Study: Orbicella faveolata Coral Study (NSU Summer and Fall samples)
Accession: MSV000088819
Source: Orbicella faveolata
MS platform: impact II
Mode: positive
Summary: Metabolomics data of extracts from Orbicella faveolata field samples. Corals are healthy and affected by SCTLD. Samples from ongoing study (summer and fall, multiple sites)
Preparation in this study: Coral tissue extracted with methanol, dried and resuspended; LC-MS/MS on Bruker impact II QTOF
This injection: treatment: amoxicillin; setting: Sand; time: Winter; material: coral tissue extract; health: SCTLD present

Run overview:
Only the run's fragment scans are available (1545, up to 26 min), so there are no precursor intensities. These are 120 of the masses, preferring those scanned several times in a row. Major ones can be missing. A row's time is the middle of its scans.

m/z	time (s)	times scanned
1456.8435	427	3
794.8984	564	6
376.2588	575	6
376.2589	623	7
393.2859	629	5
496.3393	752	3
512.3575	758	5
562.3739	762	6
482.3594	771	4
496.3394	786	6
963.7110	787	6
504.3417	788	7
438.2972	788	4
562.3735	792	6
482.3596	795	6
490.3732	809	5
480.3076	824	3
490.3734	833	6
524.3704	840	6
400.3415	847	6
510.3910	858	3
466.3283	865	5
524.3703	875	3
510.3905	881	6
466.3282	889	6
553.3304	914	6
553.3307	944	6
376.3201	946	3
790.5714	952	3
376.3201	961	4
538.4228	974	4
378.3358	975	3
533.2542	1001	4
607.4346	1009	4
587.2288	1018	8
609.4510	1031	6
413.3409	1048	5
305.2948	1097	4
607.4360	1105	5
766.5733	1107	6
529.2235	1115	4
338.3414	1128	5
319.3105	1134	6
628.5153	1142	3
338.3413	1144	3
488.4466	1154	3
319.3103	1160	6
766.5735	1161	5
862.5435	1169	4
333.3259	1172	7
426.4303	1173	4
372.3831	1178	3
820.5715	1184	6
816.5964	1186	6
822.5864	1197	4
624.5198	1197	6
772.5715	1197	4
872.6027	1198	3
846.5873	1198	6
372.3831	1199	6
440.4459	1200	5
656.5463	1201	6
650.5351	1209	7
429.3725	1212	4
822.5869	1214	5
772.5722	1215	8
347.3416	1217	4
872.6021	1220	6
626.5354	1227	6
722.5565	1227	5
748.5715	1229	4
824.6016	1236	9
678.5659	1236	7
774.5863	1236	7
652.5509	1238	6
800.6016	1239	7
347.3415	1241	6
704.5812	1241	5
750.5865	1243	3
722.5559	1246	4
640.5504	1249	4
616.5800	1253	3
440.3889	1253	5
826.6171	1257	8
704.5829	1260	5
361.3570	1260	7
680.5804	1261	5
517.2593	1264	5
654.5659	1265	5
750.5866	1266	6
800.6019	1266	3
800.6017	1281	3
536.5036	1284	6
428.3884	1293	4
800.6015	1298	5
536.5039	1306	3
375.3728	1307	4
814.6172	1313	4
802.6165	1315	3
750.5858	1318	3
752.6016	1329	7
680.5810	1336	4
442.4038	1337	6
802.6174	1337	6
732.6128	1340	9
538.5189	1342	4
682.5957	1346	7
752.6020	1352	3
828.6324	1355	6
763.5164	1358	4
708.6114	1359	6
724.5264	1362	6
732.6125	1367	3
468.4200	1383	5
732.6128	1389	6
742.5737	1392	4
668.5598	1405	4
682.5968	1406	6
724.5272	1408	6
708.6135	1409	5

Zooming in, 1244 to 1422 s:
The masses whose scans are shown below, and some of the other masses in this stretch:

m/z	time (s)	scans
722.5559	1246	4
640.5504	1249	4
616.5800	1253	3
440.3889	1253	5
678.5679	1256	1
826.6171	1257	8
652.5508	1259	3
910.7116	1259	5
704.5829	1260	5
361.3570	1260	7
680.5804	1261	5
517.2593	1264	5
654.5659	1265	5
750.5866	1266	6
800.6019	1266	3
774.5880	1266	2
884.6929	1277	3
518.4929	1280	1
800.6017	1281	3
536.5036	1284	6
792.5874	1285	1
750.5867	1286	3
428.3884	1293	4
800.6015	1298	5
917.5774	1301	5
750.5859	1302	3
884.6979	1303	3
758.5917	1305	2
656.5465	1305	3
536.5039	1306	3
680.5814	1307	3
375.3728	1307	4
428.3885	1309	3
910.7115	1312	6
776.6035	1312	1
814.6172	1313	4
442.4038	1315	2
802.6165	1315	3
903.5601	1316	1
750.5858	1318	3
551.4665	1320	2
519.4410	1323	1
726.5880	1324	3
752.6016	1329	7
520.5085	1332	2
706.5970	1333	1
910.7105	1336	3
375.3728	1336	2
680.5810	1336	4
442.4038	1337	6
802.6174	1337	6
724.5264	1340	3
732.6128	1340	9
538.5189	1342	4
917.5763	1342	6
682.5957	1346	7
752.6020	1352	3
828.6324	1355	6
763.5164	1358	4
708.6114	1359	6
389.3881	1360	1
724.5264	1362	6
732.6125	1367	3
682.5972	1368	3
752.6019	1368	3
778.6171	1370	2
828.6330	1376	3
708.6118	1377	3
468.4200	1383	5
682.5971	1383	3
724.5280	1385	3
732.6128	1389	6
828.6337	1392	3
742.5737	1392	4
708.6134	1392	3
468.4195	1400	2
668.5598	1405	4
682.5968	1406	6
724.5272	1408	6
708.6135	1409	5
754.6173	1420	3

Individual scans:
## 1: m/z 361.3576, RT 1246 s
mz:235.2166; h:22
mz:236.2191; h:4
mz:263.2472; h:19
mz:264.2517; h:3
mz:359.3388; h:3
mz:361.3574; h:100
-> Best ion formula, uncertain: C24H45N2+.
Assigned peaks:
361.3574 = precursor
263.2472 = C17H31N2+ loss of C7H14
235.2166 = C15H27N2+
Ranked candidates for C24H44N2 [M+H]+:
4,6-didecylpyrimidine, CCCCCCCCCCc1cc(CCCCCCCCCC)ncn1 (0.11)
2,5-didecylpyrazine, CCCCCCCCCCc1cnc(CCCCCCCCCC)cn1 (0.10)
none of these (0.79)

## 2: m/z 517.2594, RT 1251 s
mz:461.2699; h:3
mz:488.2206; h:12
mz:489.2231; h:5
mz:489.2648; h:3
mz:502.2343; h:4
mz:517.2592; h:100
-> Best ion formula, uncertain: C33H33N4O2+.
Assigned peaks:
517.2592 = precursor
502.2343 = C32H30N4O2+•
489.2648 = C32H33N4O+ loss of CO
488.2206 = C31H28N4O2+•
461.2699 = C31H33N4+ loss of C2O2
Ranked candidates for C33H32N4O2 [M+H]+:
C=Cc1c(C)c2cc3nc4c5c6[nH]c(cc7nc(cc1[nH]2)C(C)=C7CC)c(C)c6C(=O)C5=C(O)CCC4C3C (0.44)
none of these (0.56)

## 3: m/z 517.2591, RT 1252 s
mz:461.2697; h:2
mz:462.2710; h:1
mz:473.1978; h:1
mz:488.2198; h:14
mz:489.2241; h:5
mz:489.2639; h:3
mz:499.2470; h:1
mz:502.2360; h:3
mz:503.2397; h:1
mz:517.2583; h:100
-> Best ion formula, uncertain: C33H33N4O2+. Class: Tetrapyrroles and derivatives.
Assigned peaks:
517.2583 = precursor
502.2360 = C32H30N4O2+•
489.2639 = C32H33N4O+ loss of CO
488.2198 = C31H28N4O2+•
473.1978 = C30H25N4O2+ loss of C3H8
461.2697 = C31H33N4+ loss of C2O2
Ranked candidates for C33H32N4O2 [M+H]+:
C=Cc1c(C)c2cc3nc4c5c6[nH]c(cc7nc(cc1[nH]2)C(C)=C7CC)c(C)c6C(=O)C5=C(O)CCC4C3C (0.44)
none of these (0.56)

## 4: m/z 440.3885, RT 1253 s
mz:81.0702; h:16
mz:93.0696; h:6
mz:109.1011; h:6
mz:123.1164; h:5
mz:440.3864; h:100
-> Best ion formula, uncertain: C30H50NO+.
Assigned peaks:
440.3864 = precursor
123.1164 = C9H15+
109.1011 = C8H13+
93.0696 = C7H9+
81.0702 = C6H9+

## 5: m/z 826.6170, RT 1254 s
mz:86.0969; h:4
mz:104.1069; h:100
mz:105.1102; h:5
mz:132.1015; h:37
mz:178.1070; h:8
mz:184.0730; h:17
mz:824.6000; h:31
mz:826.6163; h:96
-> Best ion formula, uncertain: C50H84NO8+.
Assigned peaks:
826.6163 = precursor
178.1070 = C7H16NO4+
132.1015 = C6H14NO2+
104.1069 = C5H14NO+

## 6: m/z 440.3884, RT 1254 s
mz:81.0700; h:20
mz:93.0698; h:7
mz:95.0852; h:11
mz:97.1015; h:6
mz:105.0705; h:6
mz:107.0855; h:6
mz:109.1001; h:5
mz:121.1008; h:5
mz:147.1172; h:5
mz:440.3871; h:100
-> Ion formula C30H50NO+; adduct and structure open. A better scan would help confirm this.
Assigned peaks:
440.3871 = precursor
147.1172 = C11H15+
121.1008 = C9H13+
107.0855 = C8H11+
105.0705 = C8H9+
97.1015 = C7H13+
95.0852 = C7H11+
93.0698 = C7H9+
81.0700 = C6H9+

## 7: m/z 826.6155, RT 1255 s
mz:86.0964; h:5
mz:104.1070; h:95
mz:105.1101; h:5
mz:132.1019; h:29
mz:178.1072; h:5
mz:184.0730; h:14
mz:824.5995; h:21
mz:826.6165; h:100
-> Best ion formula, uncertain: C50H84NO8+.
Assigned peaks:
826.6165 = precursor
178.1072 = C7H16NO4+
132.1019 = C6H14NO2+
104.1070 = C5H14NO+
86.0964 = C5H12N+

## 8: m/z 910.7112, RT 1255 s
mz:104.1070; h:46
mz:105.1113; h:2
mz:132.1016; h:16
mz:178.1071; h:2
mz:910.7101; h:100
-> Best ion formula, uncertain: C56H96NO8+.
Assigned peaks:
910.7101 = precursor
178.1071 = C7H16NO4+
132.1016 = C6H14NO2+
104.1070 = C5H14NO+

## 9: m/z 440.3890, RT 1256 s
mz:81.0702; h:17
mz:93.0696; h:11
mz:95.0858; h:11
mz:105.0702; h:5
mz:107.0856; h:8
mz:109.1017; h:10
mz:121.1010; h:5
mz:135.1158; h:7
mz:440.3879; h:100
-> Ion formula C30H50NO+; adduct and structure open. A better scan would help confirm this.
Assigned peaks:
440.3879 = precursor
121.1010 = C9H13+
109.1017 = C8H13+
107.0856 = C8H11+
105.0702 = C8H9+
95.0858 = C7H11+
93.0696 = C7H9+
81.0702 = C6H9+

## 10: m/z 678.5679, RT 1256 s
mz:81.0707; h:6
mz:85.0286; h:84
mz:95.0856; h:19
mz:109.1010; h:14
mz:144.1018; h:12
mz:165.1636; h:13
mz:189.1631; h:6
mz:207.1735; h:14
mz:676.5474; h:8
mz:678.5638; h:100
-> Best ion formula, uncertain: C41H76NO6+. A better scan would help confirm this.
Assigned peaks:
678.5638 = precursor
207.1735 = C14H23O+
189.1631 = C14H21+
165.1636 = C12H21+
144.1018 = C7H14NO2+
109.1010 = C8H13+
95.0856 = C7H11+
85.0286 = C4H5O2+
81.0707 = C6H9+

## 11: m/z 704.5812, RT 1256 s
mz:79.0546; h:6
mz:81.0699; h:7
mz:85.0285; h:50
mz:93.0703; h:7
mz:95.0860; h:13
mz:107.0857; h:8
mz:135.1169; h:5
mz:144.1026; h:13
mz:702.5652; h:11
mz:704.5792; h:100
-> Candidate ion formulas, none certain: C43H78NO6+, score 0.89. Under C43H78NO6+: assigned ions: 135.1169 C10H15+, 107.0857 C8H11+, 95.0860 C7H11+, 93.0703 C7H9+, 85.0285 C4H5O2+, 81.0699 C6H9+, 79.0546 C6H7+.

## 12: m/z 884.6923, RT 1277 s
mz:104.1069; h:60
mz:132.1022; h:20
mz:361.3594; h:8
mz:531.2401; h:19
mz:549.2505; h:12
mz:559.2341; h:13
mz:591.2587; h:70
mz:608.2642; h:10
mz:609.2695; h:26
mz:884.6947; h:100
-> Small ions: 132.1022 C6H14NO2+, 104.1069 C5H14NO+. Possible markers: 104.1069 (choline).

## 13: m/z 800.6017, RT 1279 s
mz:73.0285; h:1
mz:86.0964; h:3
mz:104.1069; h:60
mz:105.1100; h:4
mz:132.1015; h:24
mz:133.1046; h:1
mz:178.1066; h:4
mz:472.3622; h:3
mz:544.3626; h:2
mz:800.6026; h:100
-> Best ion formula, uncertain: C48H82NO8+.
Assigned peaks:
800.6026 = precursor
472.3622 = C26H50NO6+
178.1066 = C7H16NO4+
132.1015 = C6H14NO2+
104.1069 = C5H14NO+
86.0964 = C5H12N+

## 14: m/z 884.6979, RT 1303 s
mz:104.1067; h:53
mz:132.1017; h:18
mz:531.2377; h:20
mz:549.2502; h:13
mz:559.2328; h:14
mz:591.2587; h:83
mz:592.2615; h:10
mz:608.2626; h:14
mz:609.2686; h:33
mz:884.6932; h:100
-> Small ions: 132.1017 C6H14NO2+, 104.1067 C5H14NO+. Possible markers: 104.1067 (choline).

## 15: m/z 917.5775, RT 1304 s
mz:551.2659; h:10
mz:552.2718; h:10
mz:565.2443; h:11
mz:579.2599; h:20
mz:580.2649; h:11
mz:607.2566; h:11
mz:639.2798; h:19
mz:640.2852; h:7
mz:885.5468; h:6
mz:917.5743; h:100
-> [M+H]+ of C56H76N4O7; a weak lead is C=Cc1c(C)c2cc3nc(c4c5nc(cc6[nH]c(cc1[nH]2)c(C)c6CC)C(C)=C5C(=O)OC4(OC)C(=O)OC)C(CCC(=O)OCC=C(C)CCCC(C)CCCC(C)CCCC(C)C)C3C or something close to it. A better scan would help confirm this.
Assigned peaks:
917.5743 = precursor
639.2798 = C36H39N4O7+
579.2599 = C34H35N4O5+
565.2443 = C33H33N4O5+
552.2718 = C30H38N3O7+
551.2659 = C33H35N4O4+

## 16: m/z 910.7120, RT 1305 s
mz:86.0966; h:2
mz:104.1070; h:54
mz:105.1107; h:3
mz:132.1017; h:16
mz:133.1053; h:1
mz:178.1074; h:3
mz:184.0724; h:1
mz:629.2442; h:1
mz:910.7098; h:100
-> Best ion formula, uncertain: C56H96NO8+.
Assigned peaks:
910.7098 = precursor
178.1074 = C7H16NO4+
132.1017 = C6H14NO2+
104.1070 = C5H14NO+

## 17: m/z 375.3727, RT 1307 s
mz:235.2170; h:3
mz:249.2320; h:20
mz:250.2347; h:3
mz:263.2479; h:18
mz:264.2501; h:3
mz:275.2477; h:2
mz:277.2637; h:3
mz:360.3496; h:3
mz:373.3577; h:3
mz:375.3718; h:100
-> Best ion formula, uncertain: C25H47N2+.
Assigned peaks:
375.3718 = precursor
360.3496 = C24H44N2+•
277.2637 = C18H33N2+ loss of C7H14
275.2477 = C18H31N2+
263.2479 = C17H31N2+
249.2320 = C16H29N2+
235.2170 = C15H27N2+

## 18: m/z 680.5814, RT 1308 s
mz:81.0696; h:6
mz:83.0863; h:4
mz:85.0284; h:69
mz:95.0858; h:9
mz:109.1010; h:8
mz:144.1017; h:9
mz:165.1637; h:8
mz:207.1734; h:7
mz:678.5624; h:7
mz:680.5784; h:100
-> Candidate ion formulas, none certain: C41H78NO6+, score 0.80. Under C41H78NO6+: assigned ions: 207.1734 C14H23O+, 165.1637 C12H21+, 109.1010 C8H13+, 95.0858 C7H11+, 85.0284 C4H5O2+, 83.0863 C6H11+, 81.0696 C6H9+.

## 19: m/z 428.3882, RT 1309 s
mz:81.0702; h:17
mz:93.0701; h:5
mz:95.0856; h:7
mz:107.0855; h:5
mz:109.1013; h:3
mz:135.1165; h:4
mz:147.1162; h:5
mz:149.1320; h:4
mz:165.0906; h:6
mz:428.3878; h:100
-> Ion formula C29H50NO+; adduct and structure open. A better scan would help confirm this.
Assigned peaks:
428.3878 = precursor
149.1320 = C11H17+
147.1162 = C11H15+
135.1165 = C10H15+
109.1013 = C8H13+
107.0855 = C8H11+
95.0856 = C7H11+
93.0701 = C7H9+
81.0702 = C6H9+

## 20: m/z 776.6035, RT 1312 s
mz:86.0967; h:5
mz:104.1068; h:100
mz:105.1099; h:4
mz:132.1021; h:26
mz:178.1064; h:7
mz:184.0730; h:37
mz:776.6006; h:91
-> Small ions: 132.1021 C6H14NO2+, 104.1068 C5H14NO+, 86.0967 C5H12N+. Possible markers: 104.1068 (choline).

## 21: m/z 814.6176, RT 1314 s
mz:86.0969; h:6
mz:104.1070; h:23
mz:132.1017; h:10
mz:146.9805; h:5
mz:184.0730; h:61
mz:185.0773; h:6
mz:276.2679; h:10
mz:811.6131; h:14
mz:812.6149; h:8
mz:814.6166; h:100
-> Small ions: 132.1017 C6H14NO2+, 104.1070 C5H14NO+, 86.0969 C5H12N+. Possible markers: 104.1070 (choline).

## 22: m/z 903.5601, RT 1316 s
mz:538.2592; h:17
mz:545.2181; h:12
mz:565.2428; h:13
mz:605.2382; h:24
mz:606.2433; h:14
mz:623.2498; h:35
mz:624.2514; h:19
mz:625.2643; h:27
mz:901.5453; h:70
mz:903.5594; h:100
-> Likely formula C55H74N4O7 ([M+H]+, ion C55H75N4O7+). Class: Tetrapyrroles and derivatives. A better scan would help confirm this.
Assigned peaks:
903.5594 = precursor
625.2643 = C35H37N4O7+
623.2498 = C35H35N4O7+
605.2382 = C35H33N4O6+
565.2428 = C33H33N4O5+
545.2181 = C33H29N4O4+
538.2592 = C34H36NO5+
Ranked candidates for C55H74N4O7 [M+H]+:
C=Cc1c(C)c2cc3nc(c4c5nc(cc6[nH]c(cc1[nH]2)c(C)c6CC)C(C)=C5C(=O)OC4(O)C(=O)OC)C(CCC(=O)OCC=C(C)CCCC(C)CCCC(C)CCCC(C)C)C3C (0.38)
none of these (0.62)

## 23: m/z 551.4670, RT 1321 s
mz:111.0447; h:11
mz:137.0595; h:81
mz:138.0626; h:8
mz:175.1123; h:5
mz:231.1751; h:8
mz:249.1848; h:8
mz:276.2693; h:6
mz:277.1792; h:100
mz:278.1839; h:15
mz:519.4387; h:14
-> Candidate ion formulas, none certain: C34H63O5+, score 0.64. Top candidate: [M+H]+ of C34H62O5. Under C34H63O5+: peaks explained: 519.4387 C33H59O4+, 277.1792 C17H25O3+, 249.1848 C16H25O2+, 231.1751 C16H23O+, 175.1123 C12H15O+, 137.0595 C8H9O2+, 111.0447 C6H7O2+.

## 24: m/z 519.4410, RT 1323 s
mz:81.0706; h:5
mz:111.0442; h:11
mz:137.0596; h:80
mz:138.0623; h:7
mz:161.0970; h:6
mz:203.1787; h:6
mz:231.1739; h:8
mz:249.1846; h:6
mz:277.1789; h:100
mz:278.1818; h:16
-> Candidate ion formulas, none certain: C33H59O4+, score 0.69. Top candidate: [M+H]+ of C33H58O4. Under C33H59O4+: assigned ions: 277.1789 C17H25O3+, 249.1846 C16H25O2+, 231.1739 C16H23O+, 203.1787 C15H23+, 161.0970 C11H13O+, 137.0596 C8H9O2+, 111.0442 C6H7O2+, 81.0706 C6H9+.

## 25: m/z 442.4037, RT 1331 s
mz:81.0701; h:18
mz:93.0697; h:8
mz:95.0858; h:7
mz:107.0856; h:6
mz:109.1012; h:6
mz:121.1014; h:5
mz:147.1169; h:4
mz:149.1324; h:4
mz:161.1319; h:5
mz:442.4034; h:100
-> Best ion formula, uncertain: C30H52NO+.
Assigned peaks:
442.4034 = precursor
161.1319 = C12H17+
149.1324 = C11H17+
147.1169 = C11H15+
121.1014 = C9H13+
109.1012 = C8H13+
107.0856 = C8H11+
95.0858 = C7H11+
93.0697 = C7H9+
81.0701 = C6H9+

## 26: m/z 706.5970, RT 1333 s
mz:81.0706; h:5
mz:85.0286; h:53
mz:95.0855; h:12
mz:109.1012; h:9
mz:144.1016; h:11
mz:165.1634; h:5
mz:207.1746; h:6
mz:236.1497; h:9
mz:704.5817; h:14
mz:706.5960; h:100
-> Best ion formula, uncertain: C43H80NO6+.
Assigned peaks:
706.5960 = precursor
236.1497 = C10H22NO5+
207.1746 = C14H23O+
165.1634 = C12H21+
144.1016 = C7H14NO2+
109.1012 = C8H13+
95.0855 = C7H11+
85.0286 = C4H5O2+
81.0706 = C6H9+

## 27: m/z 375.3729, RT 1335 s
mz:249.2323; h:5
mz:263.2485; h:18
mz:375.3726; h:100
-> Ion formula C25H47N2+; adduct and structure open.
Assigned peaks:
375.3726 = precursor
263.2485 = C17H31N2+
249.2323 = C16H29N2+

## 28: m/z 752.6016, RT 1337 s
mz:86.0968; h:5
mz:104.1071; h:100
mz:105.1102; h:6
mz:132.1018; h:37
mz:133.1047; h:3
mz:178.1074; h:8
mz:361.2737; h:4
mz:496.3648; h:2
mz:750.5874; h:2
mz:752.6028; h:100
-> Best ion formula, uncertain: C44H82NO8+.
Assigned peaks:
752.6028 = precursor
178.1074 = C7H16NO4+
132.1018 = C6H14NO2+
104.1071 = C5H14NO+
86.0968 = C5H12N+

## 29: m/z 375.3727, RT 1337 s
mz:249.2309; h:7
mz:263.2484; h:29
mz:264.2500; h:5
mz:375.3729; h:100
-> Ion formula C25H47N2+; adduct and structure open.
Assigned peaks:
375.3729 = precursor
263.2484 = C17H31N2+

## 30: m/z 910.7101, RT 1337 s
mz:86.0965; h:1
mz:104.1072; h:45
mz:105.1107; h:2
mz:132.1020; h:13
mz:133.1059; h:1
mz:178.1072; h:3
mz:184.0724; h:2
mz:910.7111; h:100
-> Best ion formula, uncertain: C56H96NO8+.
Assigned peaks:
910.7111 = precursor
178.1072 = C7H16NO4+
132.1020 = C6H14NO2+
104.1072 = C5H14NO+

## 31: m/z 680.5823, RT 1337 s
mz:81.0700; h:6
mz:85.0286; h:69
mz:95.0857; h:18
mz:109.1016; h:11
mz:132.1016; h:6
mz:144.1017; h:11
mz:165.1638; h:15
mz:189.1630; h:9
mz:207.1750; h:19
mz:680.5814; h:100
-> Best ion formula, uncertain: C41H78NO6+. This spectrum alone may not be enough to confirm it.
Assigned peaks:
680.5814 = precursor
207.1750 = C14H23O+
189.1630 = C14H21+
165.1638 = C12H21+
109.1016 = C8H13+
95.0857 = C7H11+
85.0286 = C4H5O2+
81.0700 = C6H9+

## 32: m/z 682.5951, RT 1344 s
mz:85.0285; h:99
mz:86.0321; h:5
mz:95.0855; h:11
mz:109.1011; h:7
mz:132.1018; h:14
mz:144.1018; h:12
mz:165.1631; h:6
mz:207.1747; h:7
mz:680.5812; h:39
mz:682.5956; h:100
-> Small ions: 144.1018 C7H14NO2+, 132.1018 C6H14NO2+, 109.1011 C8H13+, 95.0855 C7H11+, 85.0285 C4H5O2+. Candidate ion formulas, none certain: C41H80NO6+, score 0.49.

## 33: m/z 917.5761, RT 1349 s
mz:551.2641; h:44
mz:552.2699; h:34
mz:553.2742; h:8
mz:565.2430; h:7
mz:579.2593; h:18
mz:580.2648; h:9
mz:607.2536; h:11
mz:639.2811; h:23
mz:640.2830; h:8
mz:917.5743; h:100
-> [M+H]+ of C56H76N4O7; a weak lead is C=Cc1c(C)c2cc3nc(c4c5nc(cc6[nH]c(cc1[nH]2)c(C)c6CC)C(C)=C5C(=O)OC4(OC)C(=O)OC)C(CCC(=O)OCC=C(C)CCCC(C)CCCC(C)CCCC(C)C)C3C or something close to it. A better scan would help confirm this.
Assigned peaks:
917.5743 = precursor
639.2811 = C36H39N4O7+
607.2536 = C35H35N4O6+
579.2593 = C34H35N4O5+
565.2430 = C33H33N4O5+
552.2699 = C30H38N3O7+
551.2641 = C33H35N4O4+

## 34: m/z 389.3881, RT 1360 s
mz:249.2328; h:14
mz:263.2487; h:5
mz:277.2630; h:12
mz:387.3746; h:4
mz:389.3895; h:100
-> Ion formula C26H49N2+; adduct and structure open.
Assigned peaks:
389.3895 = precursor
277.2630 = C18H33N2+
263.2487 = C17H31N2+
249.2328 = C16H29N2+
Ranked candidates for C26H48N2 [M+H]+:
4-N,4-N-didecylbenzene-1,4-diamine, CCCCCCCCCCN(CCCCCCCCCC)c1ccc(N)cc1 (0.07)
1-N,4-N-bis(5-methylnonan-3-yl)benzene-1,4-diamine, CCCCC(C)CC(CC)Nc1ccc(NC(CC)CC(C)CCCC)cc1 (0.06)
3,6-didecylbenzene-1,2-diamine, CCCCCCCCCCc1ccc(CCCCCCCCCC)c(N)c1N (0.03)
none of these (0.84)

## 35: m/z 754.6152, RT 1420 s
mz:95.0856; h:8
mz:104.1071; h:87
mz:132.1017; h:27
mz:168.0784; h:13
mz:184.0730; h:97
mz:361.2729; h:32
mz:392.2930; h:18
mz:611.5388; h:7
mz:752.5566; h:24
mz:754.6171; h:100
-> Small ions: 132.1017 C6H14NO2+, 104.1071 C5H14NO+, 95.0856 C7H11+. Possible markers: 104.1071 (choline). Candidate ion formulas, none certain: C42H85NNaO8+, score 0.12.

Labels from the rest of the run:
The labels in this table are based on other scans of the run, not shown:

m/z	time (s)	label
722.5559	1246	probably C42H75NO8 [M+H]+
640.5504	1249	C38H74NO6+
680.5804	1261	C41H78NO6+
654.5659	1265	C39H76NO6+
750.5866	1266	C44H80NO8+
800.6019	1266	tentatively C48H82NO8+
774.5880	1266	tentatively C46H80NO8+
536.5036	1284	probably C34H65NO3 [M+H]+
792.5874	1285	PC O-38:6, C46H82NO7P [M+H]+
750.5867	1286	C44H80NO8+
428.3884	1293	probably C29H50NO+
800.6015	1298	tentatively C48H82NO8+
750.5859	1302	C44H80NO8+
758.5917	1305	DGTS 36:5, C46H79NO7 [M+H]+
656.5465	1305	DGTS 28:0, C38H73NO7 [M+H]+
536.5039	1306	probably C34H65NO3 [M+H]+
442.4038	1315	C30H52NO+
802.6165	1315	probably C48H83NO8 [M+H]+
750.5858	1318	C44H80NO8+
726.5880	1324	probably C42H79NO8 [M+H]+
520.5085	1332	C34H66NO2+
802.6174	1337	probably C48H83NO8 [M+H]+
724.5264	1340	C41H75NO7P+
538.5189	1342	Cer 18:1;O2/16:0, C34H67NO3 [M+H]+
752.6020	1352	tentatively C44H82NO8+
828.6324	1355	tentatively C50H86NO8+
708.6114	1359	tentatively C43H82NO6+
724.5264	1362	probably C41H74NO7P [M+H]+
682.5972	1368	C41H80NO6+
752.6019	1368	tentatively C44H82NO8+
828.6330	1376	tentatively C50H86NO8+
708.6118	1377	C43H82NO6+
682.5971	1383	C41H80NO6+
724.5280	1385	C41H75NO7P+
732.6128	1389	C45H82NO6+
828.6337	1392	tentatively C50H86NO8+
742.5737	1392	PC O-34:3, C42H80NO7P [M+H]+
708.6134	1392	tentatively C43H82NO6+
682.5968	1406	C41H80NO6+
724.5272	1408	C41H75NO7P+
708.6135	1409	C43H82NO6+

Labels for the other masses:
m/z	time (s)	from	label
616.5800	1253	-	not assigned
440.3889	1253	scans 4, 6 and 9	tentatively C30H50NO+
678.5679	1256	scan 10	tentatively C41H76NO6+
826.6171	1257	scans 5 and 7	tentatively C50H84NO8+
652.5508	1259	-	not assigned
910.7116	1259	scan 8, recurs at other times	tentatively C56H96NO8+ (perhaps background, or a peak's tail)
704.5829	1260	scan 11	not assigned
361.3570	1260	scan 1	tentatively C24H45N2+
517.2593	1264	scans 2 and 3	tentatively C33H33N4O2+
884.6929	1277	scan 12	not assigned
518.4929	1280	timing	probably [M+H-H2O]+ of the molecule that gives 536.5036 (C34H65NO3)
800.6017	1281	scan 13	tentatively C48H82NO8+
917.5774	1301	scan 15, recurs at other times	tentatively C=Cc1c(C)c2cc3nc(c4c5nc(cc6[nH]c(cc1[nH]2)c(C)c6CC)C(C)=C5C(=O)OC4(OC)C(=O)OC)C(CCC(=O)OCC=C(C)CCCC(C)CCCC(C)CCCC(C)C)C3C or an isomer, C56H76N4O7 [M+H]+ (perhaps background, or a peak's tail)
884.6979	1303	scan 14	not assigned
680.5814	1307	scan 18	not assigned
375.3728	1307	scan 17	tentatively C25H47N2+
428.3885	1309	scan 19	probably C29H50NO+
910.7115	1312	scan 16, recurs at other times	tentatively C56H96NO8+ (perhaps background, or a peak's tail)
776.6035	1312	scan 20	not assigned
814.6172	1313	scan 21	not assigned
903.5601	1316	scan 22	probably C55H74N4O7 [M+H]+
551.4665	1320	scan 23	not assigned
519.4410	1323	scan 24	not assigned
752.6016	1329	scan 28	tentatively C44H82NO8+
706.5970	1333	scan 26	tentatively C43H80NO6+
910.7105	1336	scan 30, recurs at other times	tentatively C56H96NO8+ (perhaps background, or a peak's tail)
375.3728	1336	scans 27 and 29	C25H47N2+
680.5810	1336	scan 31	tentatively C41H78NO6+
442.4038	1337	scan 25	tentatively C30H52NO+
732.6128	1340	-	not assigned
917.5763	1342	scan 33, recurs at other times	tentatively C=Cc1c(C)c2cc3nc(c4c5nc(cc6[nH]c(cc1[nH]2)c(C)c6CC)C(C)=C5C(=O)OC4(OC)C(=O)OC)C(CCC(=O)OCC=C(C)CCCC(C)CCCC(C)CCCC(C)C)C3C or an isomer, C56H76N4O7 [M+H]+ (perhaps background, or a peak's tail)
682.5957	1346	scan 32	not assigned
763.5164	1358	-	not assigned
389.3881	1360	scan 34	C26H49N2+
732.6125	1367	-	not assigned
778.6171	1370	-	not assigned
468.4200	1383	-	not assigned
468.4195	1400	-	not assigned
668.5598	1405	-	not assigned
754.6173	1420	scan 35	not assigned

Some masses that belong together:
- At 1284 s, 2 masses probably come from one molecule, C34H65NO3: 536.5036 [M+H]+ and 518.4929 [M+H-H2O]+.